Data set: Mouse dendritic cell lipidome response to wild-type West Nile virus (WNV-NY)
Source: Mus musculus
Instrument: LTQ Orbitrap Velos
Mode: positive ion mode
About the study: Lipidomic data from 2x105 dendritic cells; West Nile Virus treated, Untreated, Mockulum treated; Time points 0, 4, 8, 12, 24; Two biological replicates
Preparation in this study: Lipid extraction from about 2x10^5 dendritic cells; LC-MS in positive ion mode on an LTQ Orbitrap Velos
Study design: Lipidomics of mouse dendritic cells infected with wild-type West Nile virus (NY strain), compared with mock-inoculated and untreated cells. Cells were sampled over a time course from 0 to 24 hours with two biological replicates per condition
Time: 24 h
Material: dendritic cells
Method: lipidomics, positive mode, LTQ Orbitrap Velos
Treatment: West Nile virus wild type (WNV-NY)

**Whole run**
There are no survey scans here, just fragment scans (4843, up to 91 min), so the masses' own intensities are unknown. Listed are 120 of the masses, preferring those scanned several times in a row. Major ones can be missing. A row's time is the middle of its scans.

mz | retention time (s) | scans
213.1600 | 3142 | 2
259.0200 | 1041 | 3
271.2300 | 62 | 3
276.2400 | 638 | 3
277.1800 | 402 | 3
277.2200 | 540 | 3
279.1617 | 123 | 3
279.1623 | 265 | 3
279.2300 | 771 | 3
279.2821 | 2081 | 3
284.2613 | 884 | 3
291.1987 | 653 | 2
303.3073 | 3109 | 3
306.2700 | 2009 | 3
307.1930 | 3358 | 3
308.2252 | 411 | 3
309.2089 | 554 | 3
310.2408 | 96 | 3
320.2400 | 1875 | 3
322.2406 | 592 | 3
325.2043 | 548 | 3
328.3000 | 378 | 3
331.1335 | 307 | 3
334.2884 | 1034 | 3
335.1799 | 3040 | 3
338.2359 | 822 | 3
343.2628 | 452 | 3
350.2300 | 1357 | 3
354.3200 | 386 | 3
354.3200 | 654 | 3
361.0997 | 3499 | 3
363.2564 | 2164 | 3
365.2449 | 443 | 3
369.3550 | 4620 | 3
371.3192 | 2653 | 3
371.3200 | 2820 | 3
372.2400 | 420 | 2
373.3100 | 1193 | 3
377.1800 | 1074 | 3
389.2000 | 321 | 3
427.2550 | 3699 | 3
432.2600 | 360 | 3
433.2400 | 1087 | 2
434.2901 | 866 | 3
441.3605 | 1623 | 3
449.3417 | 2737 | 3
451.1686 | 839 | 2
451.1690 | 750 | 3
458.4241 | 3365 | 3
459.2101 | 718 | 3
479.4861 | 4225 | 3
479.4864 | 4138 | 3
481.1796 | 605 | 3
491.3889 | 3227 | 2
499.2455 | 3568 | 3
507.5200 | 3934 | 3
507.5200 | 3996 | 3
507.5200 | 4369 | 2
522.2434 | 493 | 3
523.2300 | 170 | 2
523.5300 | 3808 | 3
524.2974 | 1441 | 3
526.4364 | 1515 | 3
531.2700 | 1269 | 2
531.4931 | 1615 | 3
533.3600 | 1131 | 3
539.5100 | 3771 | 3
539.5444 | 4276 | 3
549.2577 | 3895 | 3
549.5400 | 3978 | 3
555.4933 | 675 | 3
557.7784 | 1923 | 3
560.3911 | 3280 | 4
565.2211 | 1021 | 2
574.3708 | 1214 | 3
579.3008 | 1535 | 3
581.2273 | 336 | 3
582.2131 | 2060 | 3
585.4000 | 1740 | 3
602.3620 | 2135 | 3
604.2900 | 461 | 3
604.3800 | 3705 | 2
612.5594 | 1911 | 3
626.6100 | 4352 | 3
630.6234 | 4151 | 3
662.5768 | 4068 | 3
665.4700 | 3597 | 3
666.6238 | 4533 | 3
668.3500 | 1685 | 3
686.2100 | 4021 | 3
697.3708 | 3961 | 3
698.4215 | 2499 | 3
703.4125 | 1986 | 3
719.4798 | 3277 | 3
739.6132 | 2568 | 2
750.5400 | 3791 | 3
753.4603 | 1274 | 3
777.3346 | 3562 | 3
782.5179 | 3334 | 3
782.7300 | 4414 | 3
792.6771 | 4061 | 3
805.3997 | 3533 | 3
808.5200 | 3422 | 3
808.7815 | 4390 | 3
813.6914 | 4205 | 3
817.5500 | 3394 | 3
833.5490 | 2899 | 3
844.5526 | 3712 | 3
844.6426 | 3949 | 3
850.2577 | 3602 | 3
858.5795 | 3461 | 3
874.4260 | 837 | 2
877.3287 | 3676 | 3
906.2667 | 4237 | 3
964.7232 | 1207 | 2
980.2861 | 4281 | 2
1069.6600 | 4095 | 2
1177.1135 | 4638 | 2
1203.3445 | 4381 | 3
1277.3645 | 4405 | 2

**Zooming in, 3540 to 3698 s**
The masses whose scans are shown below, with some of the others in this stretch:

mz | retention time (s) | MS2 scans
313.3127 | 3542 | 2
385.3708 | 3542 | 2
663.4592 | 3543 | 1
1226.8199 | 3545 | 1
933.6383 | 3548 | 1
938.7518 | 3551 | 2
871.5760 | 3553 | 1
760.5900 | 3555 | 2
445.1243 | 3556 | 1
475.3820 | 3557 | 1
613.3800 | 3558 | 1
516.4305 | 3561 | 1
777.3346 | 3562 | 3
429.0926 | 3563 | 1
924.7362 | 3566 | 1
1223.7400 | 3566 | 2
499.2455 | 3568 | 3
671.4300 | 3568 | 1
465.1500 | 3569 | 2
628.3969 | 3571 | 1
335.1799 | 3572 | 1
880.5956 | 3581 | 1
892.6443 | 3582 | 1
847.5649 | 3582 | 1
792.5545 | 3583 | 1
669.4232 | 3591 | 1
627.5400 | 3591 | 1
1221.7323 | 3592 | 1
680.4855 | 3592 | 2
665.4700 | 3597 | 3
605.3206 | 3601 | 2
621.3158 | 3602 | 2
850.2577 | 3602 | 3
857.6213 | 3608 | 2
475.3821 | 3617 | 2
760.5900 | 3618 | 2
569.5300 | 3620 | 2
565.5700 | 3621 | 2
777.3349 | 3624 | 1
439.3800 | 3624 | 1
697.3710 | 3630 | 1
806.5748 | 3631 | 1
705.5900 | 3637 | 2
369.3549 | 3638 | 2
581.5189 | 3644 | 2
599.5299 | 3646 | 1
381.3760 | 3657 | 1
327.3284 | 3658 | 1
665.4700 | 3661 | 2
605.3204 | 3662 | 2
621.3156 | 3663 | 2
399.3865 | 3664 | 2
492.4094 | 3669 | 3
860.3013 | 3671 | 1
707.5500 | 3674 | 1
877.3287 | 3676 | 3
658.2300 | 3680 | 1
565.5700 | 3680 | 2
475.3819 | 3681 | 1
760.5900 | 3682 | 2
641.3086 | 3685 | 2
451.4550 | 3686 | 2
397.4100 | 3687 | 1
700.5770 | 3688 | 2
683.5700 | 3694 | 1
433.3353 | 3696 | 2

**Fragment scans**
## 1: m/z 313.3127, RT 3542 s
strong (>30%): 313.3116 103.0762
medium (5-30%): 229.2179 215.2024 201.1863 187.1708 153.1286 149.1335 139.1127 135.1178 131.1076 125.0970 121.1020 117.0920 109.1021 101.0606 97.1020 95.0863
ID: Composition C20H41O2+; not identified further. Confidence 1.00. Class: Fatty Acyls.
Peak assignments: 313.3116 C20H41O2+ precursor; 229.2179 C14H29O2+ loss of C6H12; 215.2024 C13H27O2+ loss of C7H14; 201.1863 C12H25O2+; 187.1708 C11H23O2+; 153.1286 C10H17O+; 149.1335 C11H17+; 139.1127 C9H15O+; 135.1178 C10H15+; 131.1076 C7H15O2+; 125.0970 C8H13O+; 121.1020 C9H13+; 117.0920 C6H13O2+; 109.1021 C8H13+; 103.0762 C5H11O2+; 101.0606 C5H9O2+; 97.1020 C7H13+; 95.0863 C7H11+

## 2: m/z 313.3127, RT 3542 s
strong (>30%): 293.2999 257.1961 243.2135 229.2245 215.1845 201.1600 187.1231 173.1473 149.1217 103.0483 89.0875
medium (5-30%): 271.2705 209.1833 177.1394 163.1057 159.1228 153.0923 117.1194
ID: Best ion formula, uncertain: C20H41O2+. Much of the strong signal is not assigned to this ion.

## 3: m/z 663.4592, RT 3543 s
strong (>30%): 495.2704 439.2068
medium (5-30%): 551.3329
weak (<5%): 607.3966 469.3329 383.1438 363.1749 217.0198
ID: [M+H]+, C42H63O4P, CC(C)(C)c1ccc(OP(=O)(Oc2ccc(C(C)(C)C)cc2C(C)(C)C)Oc2ccc(C(C)(C)C)cc2C(C)(C)C)c(C(C)(C)C)c1, Tris(2,4-di-tert-butylphenyl)phosphate [level 2]. Class: Organic phosphoric acids and derivatives.
Peak assignments: 607.3966 C38H56O4P+ loss of C4H8; 551.3329 C34H48O4P+; 495.2704 C30H40O4P+; 439.2068 C26H32O4P+; 383.1438 C22H24O4P+

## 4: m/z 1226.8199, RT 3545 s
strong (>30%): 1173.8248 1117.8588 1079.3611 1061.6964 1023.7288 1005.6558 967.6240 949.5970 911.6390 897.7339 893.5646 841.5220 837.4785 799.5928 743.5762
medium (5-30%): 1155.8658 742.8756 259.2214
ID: Best ion formula, uncertain: C61H109N11NaO13+. Confidence 0.58.

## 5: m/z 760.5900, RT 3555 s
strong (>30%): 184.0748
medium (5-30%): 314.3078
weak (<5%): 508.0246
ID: Ion C42H83NO8P+, likely [M+H]+ of C42H82NO8P; structure open. Confidence 0.98. Class: Glycerophospholipids.
Peak assignments: 314.3078 C19H40NO2+; 184.0748 C5H15NO4P+

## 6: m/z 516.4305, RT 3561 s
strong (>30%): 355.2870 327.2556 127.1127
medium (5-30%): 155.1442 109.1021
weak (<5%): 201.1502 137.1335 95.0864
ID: Ion C29H58NO6+, likely [M+NH4]+ of C29H54O6; structure open. Confidence 0.99. Class: Glycerolipids.
Peak assignments: 355.2870 C21H39O4+; 327.2556 C19H35O4+; 155.1442 C10H19O+; 127.1127 C8H15O+; 109.1021 C8H13+; 95.0864 C7H11+

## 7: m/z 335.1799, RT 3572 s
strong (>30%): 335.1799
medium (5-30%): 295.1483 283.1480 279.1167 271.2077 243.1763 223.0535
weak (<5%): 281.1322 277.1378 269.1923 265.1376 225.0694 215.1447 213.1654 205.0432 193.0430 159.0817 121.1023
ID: Losses from the precursor: C4H8 to 279.1167. Small ions: 121.1023 C9H13+. Tentative formulas, best first: C20H28ClO2+, score 0.41.

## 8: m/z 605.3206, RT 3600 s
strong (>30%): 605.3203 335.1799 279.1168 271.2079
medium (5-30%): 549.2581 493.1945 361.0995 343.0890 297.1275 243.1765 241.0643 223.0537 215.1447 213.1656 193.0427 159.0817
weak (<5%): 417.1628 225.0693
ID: [M+H]+ of Bis (2,4-di-tert-butylphenyl) pentaerythritol diphosphite (C33H50O6P2); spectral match. O1CC2(COP1Oc1ccc(C(C)(C)C)cc1C(C)(C)C)COP(Oc1ccc(C(C)(C)C)cc1C(C)(C)C)OC2.
Peak assignments: 605.3203 C33H51O6P2+ precursor; 335.1799 C19H28O3P+; 279.1168 C15H20O3P+; 271.2079 C19H27O+; 243.1765 C17H23O+; 223.0537 C11H12O3P+; 215.1447 C15H19O+; 213.1656 C16H21+; 159.0817 C11H11O+

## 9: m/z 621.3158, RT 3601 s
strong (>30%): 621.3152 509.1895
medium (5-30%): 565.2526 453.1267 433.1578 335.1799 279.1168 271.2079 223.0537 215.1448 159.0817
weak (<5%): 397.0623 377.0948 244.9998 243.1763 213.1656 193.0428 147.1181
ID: Ion C33H51O7P2+, likely [M+H]+ of C33H50O7P2; structure open. Confidence 0.96. Class: Benzene and substituted derivatives.
Peak assignments: 621.3152 C33H51O7P2+ precursor; 565.2526 C29H43O7P2+ loss of C4H8; 509.1895 C25H35O7P2+; 453.1267 C21H27O7P2+; 433.1578 C19H31O7P2+; 397.0623 C17H19O7P2+; 377.0948 C15H23O7P2+; 335.1799 C19H28O3P+; 279.1168 C15H20O3P+; 271.2079 C19H27O+; 244.9998 C5H11O7P2+; 243.1763 C17H23O+; 223.0537 C11H12O3P+; 215.1448 C15H19O+; 213.1656 C16H21+; 159.0817 C11H11O+; 147.1181 C11H15+

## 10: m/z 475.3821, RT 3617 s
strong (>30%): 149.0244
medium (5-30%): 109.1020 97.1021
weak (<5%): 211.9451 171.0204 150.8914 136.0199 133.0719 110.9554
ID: Ion C30H51O4+, likely [M+H]+ of C30H50O4; structure open. Confidence 0.94. Class: Benzene and substituted derivatives.
Peak assignments: 149.0244 C8H5O3+; 109.1020 C8H13+; 97.1021 C7H13+

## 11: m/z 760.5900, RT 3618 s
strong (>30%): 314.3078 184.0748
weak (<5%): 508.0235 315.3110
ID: Ion C42H83NO8P+, likely [M+H]+ of C42H82NO8P; structure open. Confidence 0.92. Class: Glycerophospholipids.
Peak assignments: 314.3078 C19H40NO2+; 184.0748 C5H15NO4P+

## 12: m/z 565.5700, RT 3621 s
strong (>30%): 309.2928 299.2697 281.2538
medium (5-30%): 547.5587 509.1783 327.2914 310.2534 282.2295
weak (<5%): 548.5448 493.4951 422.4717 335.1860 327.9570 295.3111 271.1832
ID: Composition C36H73N2O2+; not identified further. A better scan would help confirm this.

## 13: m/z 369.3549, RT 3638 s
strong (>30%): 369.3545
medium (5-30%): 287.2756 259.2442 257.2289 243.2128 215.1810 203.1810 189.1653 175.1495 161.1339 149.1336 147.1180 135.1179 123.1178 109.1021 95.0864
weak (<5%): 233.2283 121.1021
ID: Composition C27H45+; not identified further. Confidence 1.00. Class: Steroids and steroid derivatives.
Peak assignments: 369.3545 C27H45+ precursor; 287.2756 C21H35+ loss of C6H10; 259.2442 C19H31+; 257.2289 C19H29+; 243.2128 C18H27+; 233.2283 C17H29+; 215.1810 C16H23+; 203.1810 C15H23+; 189.1653 C14H21+; 175.1495 C13H19+; 161.1339 C12H17+; 149.1336 C11H17+; 147.1180 C11H15+; 135.1179 C10H15+; 123.1178 C9H15+; 121.1021 C9H13+; 109.1021 C8H13+; 95.0864 C7H11+

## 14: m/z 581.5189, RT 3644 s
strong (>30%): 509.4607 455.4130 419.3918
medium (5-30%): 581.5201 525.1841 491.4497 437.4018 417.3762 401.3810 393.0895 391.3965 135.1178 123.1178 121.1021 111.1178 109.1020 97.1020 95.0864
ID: Best ion formula, uncertain: C36H69O5+. Confidence 0.65.
Peak assignments: 581.5201 C36H69O5+ precursor; 509.4607 C32H61O4+ loss of C4H8O; 491.4497 C32H59O3+ loss of C4H10O2; 455.4130 C28H55O4+; 437.4018 C28H53O3+; 419.3918 C28H51O2+; 391.3965 C27H51O+; 135.1178 C10H15+; 123.1178 C9H15+; 121.1021 C9H13+; 111.1178 C8H15+; 109.1020 C8H13+; 97.1020 C7H13+; 95.0864 C7H11+

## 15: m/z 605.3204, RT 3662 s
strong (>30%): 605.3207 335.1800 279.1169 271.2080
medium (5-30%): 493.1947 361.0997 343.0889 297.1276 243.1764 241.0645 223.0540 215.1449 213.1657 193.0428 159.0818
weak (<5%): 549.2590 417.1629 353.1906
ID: Level 2: Bis (2,4-di-tert-butylphenyl) pentaerythritol diphosphite | C33H50O6P2 | [M+H]+ | CC(C)(C)c1ccc(OP2OCC3(CO2)COP(Oc2ccc(C(C)(C)C)cc2C(C)(C)C)OC3)c(C(C)(C)C)c1.
Peak assignments: 605.3207 C33H51O6P2+ precursor; 335.1800 C19H28O3P+; 279.1169 C15H20O3P+; 271.2080 C19H27O+; 243.1764 C17H23O+; 223.0540 C11H12O3P+; 215.1449 C15H19O+; 213.1657 C16H21+; 159.0818 C11H11O+

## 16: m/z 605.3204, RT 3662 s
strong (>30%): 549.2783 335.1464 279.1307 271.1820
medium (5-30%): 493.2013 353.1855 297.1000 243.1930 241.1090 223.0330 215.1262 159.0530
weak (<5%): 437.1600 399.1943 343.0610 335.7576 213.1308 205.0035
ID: Composition C33H51O6P2+; not identified further. A better scan would help confirm this.

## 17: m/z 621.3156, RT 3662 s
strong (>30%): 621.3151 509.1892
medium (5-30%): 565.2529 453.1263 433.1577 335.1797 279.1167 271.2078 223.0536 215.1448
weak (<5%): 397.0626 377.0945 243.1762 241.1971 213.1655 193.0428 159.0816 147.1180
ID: Ion C33H51O7P2+, likely [M+H]+ of C33H50O7P2; structure open. Confidence 0.96. Class: Benzene and substituted derivatives.
Peak assignments: 621.3151 C33H51O7P2+ precursor; 565.2529 C29H43O7P2+ loss of C4H8; 509.1892 C25H35O7P2+; 453.1263 C21H27O7P2+; 433.1577 C19H31O7P2+; 397.0626 C17H19O7P2+; 377.0945 C15H23O7P2+; 335.1797 C19H28O3P+; 279.1167 C15H20O3P+; 271.2078 C19H27O+; 243.1762 C17H23O+; 241.1971 C18H25+; 223.0536 C11H12O3P+; 215.1448 C15H19O+; 213.1655 C16H21+; 159.0816 C11H11O+; 147.1180 C11H15+

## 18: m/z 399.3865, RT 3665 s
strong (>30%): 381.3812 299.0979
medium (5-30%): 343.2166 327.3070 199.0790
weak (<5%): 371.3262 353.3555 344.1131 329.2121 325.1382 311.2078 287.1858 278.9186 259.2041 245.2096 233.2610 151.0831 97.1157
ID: Best ion formula, uncertain: C25H51O3+. A better scan would help confirm this.

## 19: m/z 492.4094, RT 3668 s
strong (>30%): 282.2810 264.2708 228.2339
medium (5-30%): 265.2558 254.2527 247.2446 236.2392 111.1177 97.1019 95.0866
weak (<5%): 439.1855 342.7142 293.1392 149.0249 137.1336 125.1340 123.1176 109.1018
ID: Tentative formulas, best first: C30H54NO4+, score 0.89. If right, neutral C30H53NO4, [M+H]+. Under C30H54NO4+: peaks explained: 282.2810 C18H36NO+, 265.2558 C18H33O+, 264.2708 C18H34N+, 247.2446 C18H31+, 236.2392 C16H30N+, 228.2339 C14H30NO+, 149.0249 C8H5O3+, 123.1176 C9H15+, 111.1177 C8H15+, 109.1018 C8H13+, 97.1019 C7H13+, 95.0866 C7H11+.

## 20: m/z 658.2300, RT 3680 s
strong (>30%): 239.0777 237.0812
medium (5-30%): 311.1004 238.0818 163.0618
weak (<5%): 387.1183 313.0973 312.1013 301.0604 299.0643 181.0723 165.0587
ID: Tentative formulas, best first: C31H36N3O13+, score 0.15.

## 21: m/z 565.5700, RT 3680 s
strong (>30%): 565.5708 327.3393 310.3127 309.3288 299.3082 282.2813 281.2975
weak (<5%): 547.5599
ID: Likely N-[2-(hexadecanoylamino)ethyl]octadecanamide, CCCCCCCCCCCCCCCCCC(=O)NCCNC(=O)CCCCCCCCCCCCCCC or a close isomer (C36H72N2O2, [M+H]+). Confidence 0.73.
Peak assignments: 565.5708 C36H73N2O2+ precursor; 327.3393 C20H43N2O+; 310.3127 C20H40NO+; 309.3288 C20H41N2+; 299.3082 C18H39N2O+; 282.2813 C18H36NO+; 281.2975 C18H37N2+

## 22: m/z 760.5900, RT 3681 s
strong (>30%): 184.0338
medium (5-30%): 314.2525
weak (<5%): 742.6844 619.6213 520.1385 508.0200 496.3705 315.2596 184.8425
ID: Best ion formula, uncertain: C42H83NO8P+. A better scan would help confirm this.

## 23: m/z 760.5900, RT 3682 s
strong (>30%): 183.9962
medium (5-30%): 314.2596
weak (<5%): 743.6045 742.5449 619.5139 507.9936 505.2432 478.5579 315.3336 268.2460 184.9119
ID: Ion C42H83NO8P+, likely [M+H]+ of C42H82NO8P; structure open. Confidence 0.86. Class: Glycerophospholipids. A better scan would help confirm this.

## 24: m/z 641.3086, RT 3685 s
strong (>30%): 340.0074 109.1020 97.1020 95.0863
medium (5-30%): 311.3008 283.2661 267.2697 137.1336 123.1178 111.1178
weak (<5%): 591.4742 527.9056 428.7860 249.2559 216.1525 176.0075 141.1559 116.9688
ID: Small ions: 137.1336 C10H17+, 123.1178 C9H15+, 111.1178 C8H15+, 109.1020 C8H13+, 97.1020 C7H13+, 95.0863 C7H11+.

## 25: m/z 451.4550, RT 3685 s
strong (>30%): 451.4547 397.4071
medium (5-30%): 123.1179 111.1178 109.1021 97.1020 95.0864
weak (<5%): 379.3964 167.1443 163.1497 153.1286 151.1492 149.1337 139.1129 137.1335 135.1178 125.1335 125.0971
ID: Precursor ion composition C30H59O2+; no structure assigned.
Peak assignments: 451.4547 C30H59O2+ precursor; 397.4071 C26H53O2+ loss of C4H6; 379.3964 C26H51O+ loss of C4H8O; 167.1443 C11H19O+; 163.1497 C12H19+; 153.1286 C10H17O+; 151.1492 C11H19+; 149.1337 C11H17+; 139.1129 C9H15O+; 137.1335 C10H17+; 135.1178 C10H15+; 125.1335 C9H17+; 125.0971 C8H13O+; 123.1179 C9H15+; 111.1178 C8H15+; 109.1021 C8H13+; 97.1020 C7H13+; 95.0864 C7H11+

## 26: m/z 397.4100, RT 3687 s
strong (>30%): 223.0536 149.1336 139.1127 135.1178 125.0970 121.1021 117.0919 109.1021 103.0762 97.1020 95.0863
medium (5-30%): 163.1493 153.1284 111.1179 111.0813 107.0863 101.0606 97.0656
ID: Small ions: 163.1493 C12H19+, 153.1284 C10H17O+, 149.1336 C11H17+, 139.1127 C9H15O+, 135.1178 C10H15+, 125.0970 C8H13O+, 121.1021 C9H13+, 117.0919 C6H13O2+, 111.1179 C8H15+, 111.0813 C7H11O+, 109.1021 C8H13+, 107.0863 C8H11+, 103.0762 C5H11O2+, 101.0606 C5H9O2+, 97.1020 C7H13+, 97.0656 C6H9O+, 95.0863 C7H11+.

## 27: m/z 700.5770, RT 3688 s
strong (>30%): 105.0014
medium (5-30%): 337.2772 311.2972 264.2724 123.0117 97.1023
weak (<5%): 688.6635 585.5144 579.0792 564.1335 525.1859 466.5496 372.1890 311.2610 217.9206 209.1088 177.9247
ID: Best ion formula, uncertain: C40H78NO8+. A better scan would help confirm this. Much of the strong signal is not assigned to this ion.

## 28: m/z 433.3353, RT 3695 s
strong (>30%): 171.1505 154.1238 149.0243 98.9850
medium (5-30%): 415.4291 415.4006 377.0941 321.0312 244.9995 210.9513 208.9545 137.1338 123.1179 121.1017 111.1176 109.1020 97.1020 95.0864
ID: Best ion formula, uncertain: C27H45O4+.

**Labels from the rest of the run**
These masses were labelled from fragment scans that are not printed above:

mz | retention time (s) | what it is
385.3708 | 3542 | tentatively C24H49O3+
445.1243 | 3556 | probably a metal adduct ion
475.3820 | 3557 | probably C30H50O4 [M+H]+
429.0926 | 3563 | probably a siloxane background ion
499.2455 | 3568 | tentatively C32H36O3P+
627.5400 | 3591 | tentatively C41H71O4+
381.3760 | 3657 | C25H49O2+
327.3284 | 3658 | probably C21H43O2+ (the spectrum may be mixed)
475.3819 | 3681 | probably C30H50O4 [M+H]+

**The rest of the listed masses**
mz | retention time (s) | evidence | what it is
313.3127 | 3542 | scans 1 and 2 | C20H41O2+
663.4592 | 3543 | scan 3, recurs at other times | putatively Tris(2,4-di-tert-butylphenyl)phosphate, C42H63O4P [M+H]+, usually a lab contaminant (perhaps background, or a peak's tail)
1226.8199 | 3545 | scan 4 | tentatively C61H109N11NaO13+
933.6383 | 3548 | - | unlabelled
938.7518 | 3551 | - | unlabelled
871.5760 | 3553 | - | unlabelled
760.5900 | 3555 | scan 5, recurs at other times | probably C42H82NO8P [M+H]+ (perhaps background, or a peak's tail)
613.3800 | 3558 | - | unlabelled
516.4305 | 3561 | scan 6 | probably C29H54O6 [M+NH4]+
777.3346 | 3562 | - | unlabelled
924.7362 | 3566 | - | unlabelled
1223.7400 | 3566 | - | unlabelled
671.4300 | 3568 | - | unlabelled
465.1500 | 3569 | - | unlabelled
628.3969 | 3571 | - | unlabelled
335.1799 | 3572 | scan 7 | unlabelled
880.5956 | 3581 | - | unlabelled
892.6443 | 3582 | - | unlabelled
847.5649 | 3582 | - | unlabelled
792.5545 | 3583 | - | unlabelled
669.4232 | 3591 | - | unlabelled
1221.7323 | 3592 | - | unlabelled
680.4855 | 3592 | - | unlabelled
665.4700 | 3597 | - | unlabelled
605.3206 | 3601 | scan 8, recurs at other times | putatively Bis (2,4-di-tert-butylphenyl) pentaerythritol diphosphite, C33H50O6P2 [M+H]+, usually a lab contaminant (perhaps background, or a peak's tail)
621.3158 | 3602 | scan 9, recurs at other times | probably C33H50O7P2 [M+H]+ (perhaps background, or a peak's tail)
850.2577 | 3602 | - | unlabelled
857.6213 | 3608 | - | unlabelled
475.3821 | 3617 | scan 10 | probably C30H50O4 [M+H]+
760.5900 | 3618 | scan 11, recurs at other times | probably C42H82NO8P [M+H]+ (perhaps background, or a peak's tail)
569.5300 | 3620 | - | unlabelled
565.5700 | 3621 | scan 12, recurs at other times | probably C36H73N2O2+ (perhaps background, or a peak's tail)
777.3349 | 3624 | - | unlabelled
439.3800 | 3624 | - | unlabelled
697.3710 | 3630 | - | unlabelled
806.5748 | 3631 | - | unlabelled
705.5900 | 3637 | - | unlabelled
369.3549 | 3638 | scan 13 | C27H45+
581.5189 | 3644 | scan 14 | tentatively C36H69O5+
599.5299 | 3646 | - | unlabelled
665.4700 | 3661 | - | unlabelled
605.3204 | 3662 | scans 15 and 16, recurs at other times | putatively Bis (2,4-di-tert-butylphenyl) pentaerythritol diphosphite, C33H50O6P2 [M+H]+, usually a lab contaminant (perhaps background, or a peak's tail)
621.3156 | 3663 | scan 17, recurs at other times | probably C33H50O7P2 [M+H]+ (perhaps background, or a peak's tail)
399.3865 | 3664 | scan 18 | tentatively C25H51O3+
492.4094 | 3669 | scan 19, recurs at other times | unlabelled (perhaps background, or a peak's tail)
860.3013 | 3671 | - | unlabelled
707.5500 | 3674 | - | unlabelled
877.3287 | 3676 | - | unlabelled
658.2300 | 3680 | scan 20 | unlabelled
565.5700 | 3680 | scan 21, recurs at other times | likely N-[2-(hexadecanoylamino)ethyl]octadecanamide or an isomer, C36H72N2O2 [M+H]+, usually a lab contaminant (perhaps background, or a peak's tail)
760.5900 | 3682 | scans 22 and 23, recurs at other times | probably C42H82NO8P [M+H]+ (perhaps background, or a peak's tail)
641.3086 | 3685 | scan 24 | unlabelled
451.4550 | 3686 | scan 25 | C30H59O2+
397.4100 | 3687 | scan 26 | unlabelled
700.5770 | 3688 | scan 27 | tentatively C40H78NO8+ (the spectrum may be mixed)
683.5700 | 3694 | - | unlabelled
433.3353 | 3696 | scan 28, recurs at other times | tentatively C27H45O4+ (perhaps background, or a peak's tail)